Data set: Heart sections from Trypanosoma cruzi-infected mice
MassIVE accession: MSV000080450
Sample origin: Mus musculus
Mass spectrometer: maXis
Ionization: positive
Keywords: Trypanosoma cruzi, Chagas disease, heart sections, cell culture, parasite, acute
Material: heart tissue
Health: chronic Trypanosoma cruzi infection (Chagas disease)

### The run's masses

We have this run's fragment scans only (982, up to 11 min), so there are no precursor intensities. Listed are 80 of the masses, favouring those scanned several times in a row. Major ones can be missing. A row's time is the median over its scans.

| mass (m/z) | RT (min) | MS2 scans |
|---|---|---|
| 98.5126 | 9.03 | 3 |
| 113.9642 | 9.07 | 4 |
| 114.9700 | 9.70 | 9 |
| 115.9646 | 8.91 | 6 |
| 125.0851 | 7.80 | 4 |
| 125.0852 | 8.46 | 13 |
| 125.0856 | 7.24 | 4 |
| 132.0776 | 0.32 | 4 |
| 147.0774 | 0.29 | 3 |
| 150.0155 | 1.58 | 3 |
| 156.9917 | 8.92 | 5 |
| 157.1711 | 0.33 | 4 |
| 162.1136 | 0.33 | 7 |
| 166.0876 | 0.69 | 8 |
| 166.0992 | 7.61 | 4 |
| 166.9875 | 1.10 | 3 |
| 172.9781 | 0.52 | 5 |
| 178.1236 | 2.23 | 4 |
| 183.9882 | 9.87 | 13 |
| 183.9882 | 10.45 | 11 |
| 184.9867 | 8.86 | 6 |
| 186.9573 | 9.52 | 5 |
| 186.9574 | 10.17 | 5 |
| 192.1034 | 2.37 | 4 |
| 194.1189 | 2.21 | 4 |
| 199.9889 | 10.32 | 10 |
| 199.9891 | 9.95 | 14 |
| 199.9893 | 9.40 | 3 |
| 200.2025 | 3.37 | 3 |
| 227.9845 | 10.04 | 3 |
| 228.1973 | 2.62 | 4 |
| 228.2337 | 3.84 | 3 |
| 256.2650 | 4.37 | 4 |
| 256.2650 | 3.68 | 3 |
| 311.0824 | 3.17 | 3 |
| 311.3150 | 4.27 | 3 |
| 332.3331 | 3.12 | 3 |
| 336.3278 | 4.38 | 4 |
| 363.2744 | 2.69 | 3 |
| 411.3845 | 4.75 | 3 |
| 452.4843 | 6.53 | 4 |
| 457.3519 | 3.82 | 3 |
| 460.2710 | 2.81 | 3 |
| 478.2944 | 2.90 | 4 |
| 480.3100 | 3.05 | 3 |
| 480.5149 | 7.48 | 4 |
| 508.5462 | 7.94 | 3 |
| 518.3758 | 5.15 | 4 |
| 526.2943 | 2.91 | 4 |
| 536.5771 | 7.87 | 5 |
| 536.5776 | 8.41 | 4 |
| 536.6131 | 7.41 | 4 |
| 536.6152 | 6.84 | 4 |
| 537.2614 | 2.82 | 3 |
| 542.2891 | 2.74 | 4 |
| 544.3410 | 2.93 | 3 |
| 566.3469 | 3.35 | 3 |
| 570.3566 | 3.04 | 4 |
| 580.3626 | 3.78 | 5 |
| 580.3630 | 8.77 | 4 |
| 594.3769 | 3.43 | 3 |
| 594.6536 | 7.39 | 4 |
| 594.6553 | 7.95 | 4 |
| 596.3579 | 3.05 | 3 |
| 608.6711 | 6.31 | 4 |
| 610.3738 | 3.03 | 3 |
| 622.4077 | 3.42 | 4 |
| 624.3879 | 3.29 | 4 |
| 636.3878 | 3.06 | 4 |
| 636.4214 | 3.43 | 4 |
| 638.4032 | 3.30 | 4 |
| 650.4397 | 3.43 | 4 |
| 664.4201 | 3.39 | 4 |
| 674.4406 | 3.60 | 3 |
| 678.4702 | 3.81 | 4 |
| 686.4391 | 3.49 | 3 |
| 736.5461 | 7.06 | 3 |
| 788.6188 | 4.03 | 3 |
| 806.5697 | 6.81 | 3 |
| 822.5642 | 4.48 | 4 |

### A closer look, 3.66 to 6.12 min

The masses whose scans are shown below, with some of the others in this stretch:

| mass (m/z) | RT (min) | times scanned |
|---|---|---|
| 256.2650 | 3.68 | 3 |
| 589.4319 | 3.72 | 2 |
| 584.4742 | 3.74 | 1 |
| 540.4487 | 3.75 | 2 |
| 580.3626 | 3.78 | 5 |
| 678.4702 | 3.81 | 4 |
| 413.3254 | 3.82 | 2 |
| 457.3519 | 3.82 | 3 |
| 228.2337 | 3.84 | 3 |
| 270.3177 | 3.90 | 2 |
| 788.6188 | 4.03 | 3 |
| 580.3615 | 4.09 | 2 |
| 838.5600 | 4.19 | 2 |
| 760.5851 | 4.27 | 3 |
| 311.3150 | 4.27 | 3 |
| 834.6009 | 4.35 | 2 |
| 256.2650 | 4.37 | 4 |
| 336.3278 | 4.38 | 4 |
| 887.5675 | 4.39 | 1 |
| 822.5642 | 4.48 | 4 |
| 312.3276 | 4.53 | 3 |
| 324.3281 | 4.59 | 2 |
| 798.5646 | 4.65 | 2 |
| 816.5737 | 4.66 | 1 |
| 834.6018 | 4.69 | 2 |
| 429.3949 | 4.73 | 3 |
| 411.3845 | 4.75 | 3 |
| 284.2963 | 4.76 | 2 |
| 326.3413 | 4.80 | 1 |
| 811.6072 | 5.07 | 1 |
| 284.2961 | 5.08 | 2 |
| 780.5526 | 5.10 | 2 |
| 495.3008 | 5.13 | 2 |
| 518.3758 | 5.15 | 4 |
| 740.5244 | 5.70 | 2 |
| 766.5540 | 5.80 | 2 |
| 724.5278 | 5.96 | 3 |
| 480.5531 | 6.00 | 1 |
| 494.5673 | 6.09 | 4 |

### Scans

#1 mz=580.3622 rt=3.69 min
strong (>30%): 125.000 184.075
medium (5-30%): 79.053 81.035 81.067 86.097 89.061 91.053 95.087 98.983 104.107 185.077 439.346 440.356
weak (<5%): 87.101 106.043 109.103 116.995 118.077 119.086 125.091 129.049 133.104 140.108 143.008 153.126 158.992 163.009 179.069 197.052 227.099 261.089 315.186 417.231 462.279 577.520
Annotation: Ion formula probably C28H55NO9P+. Confidence 0.87.
Annotated peaks:
  79.053: C6H7+
  81.035: C5H5O+
  86.097: C5H12N+
  89.061: C4H9O2+
  91.053: C7H7+
  95.087: C7H11+
  98.983: H4O4P+
  104.107: C5H14NO+
  119.086: C9H11+
  439.346: C26H47O5+

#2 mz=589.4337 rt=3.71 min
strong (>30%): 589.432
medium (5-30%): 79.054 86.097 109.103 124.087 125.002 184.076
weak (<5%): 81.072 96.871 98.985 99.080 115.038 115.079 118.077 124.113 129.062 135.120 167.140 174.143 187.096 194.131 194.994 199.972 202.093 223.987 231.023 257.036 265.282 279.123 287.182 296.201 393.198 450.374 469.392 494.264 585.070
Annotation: A weak lead: SM 26:2;O2, C31H61N2O6P, [M+H]+. Confidence 0.58.
Annotated peaks:
  79.054: C6H7+
  81.072: C6H9+
  86.097: C5H12N+
  98.985: H4O4P+
  99.080: C6H11O+
  109.103: C8H13+
  115.038: C5H7O3+
  124.113: C8H14N+
  184.076: C12H10NO+
  287.182: C22H23+
  450.374: C24H53NO4P+
  589.432: C31H62N2O6P+ precursor

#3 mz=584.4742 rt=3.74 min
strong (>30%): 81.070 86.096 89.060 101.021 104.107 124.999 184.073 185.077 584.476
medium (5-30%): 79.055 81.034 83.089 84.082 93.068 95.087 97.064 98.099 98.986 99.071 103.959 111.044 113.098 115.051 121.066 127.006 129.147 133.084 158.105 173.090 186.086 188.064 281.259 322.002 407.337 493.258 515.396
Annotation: By mass alone: 121.066 C8H9O+, 104.107 C5H14NO+, 95.087 C7H11+, 89.060 C4H9O2+, 86.096 C5H12N+, 84.082 C5H10N+, 81.070 C6H9+, 79.055 C6H7+.

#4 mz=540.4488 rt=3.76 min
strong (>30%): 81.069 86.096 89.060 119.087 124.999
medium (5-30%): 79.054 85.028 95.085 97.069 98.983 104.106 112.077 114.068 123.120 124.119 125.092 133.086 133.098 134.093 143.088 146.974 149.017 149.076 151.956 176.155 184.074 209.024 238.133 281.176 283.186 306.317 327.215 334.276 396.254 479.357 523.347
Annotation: By mass alone: 119.087 C9H11+, 112.077 C6H10NO+, 89.060 C4H9O2+, 86.096 C5H12N+.

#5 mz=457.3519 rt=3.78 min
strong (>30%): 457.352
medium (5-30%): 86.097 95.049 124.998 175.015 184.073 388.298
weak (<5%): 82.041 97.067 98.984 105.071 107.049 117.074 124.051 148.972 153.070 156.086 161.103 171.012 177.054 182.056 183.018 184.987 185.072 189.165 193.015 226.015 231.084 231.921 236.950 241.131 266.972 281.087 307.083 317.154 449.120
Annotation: By mass alone: 105.071 C8H9+, 86.097 C5H12N+.

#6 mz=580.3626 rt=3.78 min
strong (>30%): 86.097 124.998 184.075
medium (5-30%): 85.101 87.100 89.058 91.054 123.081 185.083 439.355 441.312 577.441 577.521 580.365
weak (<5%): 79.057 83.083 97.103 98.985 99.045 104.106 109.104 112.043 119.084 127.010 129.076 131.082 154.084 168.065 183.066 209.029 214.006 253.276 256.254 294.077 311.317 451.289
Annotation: Ion formula probably C28H55NO9P+. Confidence 0.75. Likely class: Glycerophospholipids.
Annotated peaks:
  85.101: C6H13+
  86.097: C5H12N+
  91.054: C7H7+
  123.081: C8H11O+
  183.066: C9H11O4+
  185.083: C9H13O4+
  439.355: C23H52O5P+
  441.312: C25H46O4P+
  580.365: C28H55NO9P+ precursor

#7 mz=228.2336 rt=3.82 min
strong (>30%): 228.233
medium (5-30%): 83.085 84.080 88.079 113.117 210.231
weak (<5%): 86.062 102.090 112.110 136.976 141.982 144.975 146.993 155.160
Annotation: Ion formula C14H30NO+; adduct and structure open. A better scan would help confirm this.

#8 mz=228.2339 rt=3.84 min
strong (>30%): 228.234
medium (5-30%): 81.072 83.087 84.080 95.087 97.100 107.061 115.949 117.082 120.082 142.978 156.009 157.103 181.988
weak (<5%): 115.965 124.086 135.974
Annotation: Ion formula C14H30NO+; adduct and structure open. A better scan would help confirm this.

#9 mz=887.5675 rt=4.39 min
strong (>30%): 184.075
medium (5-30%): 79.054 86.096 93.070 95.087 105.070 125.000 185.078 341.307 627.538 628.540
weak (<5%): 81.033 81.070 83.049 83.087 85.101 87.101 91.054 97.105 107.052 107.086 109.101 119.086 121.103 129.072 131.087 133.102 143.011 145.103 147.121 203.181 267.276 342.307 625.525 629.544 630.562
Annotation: By mass alone: 105.070 C8H9+, 95.087 C7H11+, 93.070 C7H9+, 86.096 C5H12N+.

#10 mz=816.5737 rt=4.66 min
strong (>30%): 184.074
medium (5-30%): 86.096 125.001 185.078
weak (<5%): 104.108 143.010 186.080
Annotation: Ion formula probably C44H83NO10P+. Confidence 0.81. Likely class: Glycerophospholipids.
Annotated peaks:
  86.096: C5H12N+
  184.074: C5H15NO4P+

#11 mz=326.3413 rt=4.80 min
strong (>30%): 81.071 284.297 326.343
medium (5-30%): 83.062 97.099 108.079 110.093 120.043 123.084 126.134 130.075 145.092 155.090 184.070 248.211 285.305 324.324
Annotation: Ion formula probably C21H44NO+.

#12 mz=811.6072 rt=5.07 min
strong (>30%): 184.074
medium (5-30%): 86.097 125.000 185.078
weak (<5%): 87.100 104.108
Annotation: A weak lead: PC 38:4, C46H84NO8P, [M+H]+. What was isolated is the M+1 isotope of that ion. Confidence 0.64.

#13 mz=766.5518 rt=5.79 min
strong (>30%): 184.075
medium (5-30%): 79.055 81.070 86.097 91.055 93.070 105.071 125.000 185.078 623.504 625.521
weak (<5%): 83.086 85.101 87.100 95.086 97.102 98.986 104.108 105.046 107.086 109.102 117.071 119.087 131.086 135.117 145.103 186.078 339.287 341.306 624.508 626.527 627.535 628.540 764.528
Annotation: By mass alone: 105.071 C8H9+, 93.070 C7H9+, 91.055 C7H7+, 86.097 C5H12N+, 81.070 C6H9+, 79.055 C6H7+.

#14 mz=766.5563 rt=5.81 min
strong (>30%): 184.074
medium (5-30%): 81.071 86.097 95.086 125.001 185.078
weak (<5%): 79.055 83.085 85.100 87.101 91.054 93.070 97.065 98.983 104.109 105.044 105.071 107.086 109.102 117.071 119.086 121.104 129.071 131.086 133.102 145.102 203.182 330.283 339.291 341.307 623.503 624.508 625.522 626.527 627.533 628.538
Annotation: By mass alone: 95.086 C7H11+, 86.097 C5H12N+, 81.071 C6H9+.

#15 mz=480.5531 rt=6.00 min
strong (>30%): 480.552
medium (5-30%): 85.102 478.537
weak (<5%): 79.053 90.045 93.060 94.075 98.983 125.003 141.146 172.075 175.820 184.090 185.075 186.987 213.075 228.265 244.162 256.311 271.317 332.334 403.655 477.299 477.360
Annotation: Ion formula probably C33H70N+. A better scan would help confirm this.

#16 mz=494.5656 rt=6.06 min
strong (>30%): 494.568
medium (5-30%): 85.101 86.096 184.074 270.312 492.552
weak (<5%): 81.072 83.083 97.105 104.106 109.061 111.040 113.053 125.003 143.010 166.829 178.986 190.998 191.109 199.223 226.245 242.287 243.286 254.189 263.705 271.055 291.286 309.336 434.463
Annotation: Ion formula probably C34H72N+.

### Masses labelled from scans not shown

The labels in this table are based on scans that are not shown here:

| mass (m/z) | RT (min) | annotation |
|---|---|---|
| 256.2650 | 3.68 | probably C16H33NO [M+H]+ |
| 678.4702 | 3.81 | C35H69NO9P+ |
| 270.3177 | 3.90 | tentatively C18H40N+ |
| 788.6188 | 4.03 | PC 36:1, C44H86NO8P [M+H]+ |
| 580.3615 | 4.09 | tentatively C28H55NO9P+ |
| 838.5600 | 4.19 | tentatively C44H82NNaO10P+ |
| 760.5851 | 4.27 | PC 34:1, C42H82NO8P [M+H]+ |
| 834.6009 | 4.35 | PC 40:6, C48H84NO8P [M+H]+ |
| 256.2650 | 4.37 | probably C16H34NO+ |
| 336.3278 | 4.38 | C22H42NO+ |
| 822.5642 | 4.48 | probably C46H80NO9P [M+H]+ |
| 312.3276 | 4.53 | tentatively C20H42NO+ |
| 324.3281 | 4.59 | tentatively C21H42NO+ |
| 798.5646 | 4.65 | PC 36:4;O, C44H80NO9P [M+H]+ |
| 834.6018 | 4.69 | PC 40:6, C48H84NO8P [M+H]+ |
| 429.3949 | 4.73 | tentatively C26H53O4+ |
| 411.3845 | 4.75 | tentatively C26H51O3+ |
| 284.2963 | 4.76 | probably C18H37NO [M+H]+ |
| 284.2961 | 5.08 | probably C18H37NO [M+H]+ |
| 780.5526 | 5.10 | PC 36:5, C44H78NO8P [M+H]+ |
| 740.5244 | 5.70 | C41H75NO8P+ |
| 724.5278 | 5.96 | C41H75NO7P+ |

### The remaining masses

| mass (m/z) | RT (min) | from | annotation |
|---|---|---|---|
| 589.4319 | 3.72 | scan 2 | tentatively SM 26:2;O2, C31H61N2O6P [M+H]+ |
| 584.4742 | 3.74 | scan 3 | unknown |
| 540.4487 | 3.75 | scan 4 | unknown |
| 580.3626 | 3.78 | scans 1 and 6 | tentatively C28H55NO9P+ |
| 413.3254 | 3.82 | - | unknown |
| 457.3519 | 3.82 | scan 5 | unknown |
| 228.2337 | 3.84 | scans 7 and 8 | probably C14H30NO+ |
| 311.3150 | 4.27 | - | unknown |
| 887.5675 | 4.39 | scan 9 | unknown |
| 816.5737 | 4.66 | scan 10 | tentatively C44H83NO10P+ |
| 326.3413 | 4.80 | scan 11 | tentatively C21H44NO+ |
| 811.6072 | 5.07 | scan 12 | perhaps an isotope peak of C46H85NO8P+ |
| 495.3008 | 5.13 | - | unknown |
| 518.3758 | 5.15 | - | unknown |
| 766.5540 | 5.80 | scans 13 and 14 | unknown |
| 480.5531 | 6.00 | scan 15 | tentatively C33H70N+ |
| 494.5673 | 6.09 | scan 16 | tentatively C34H72N+ |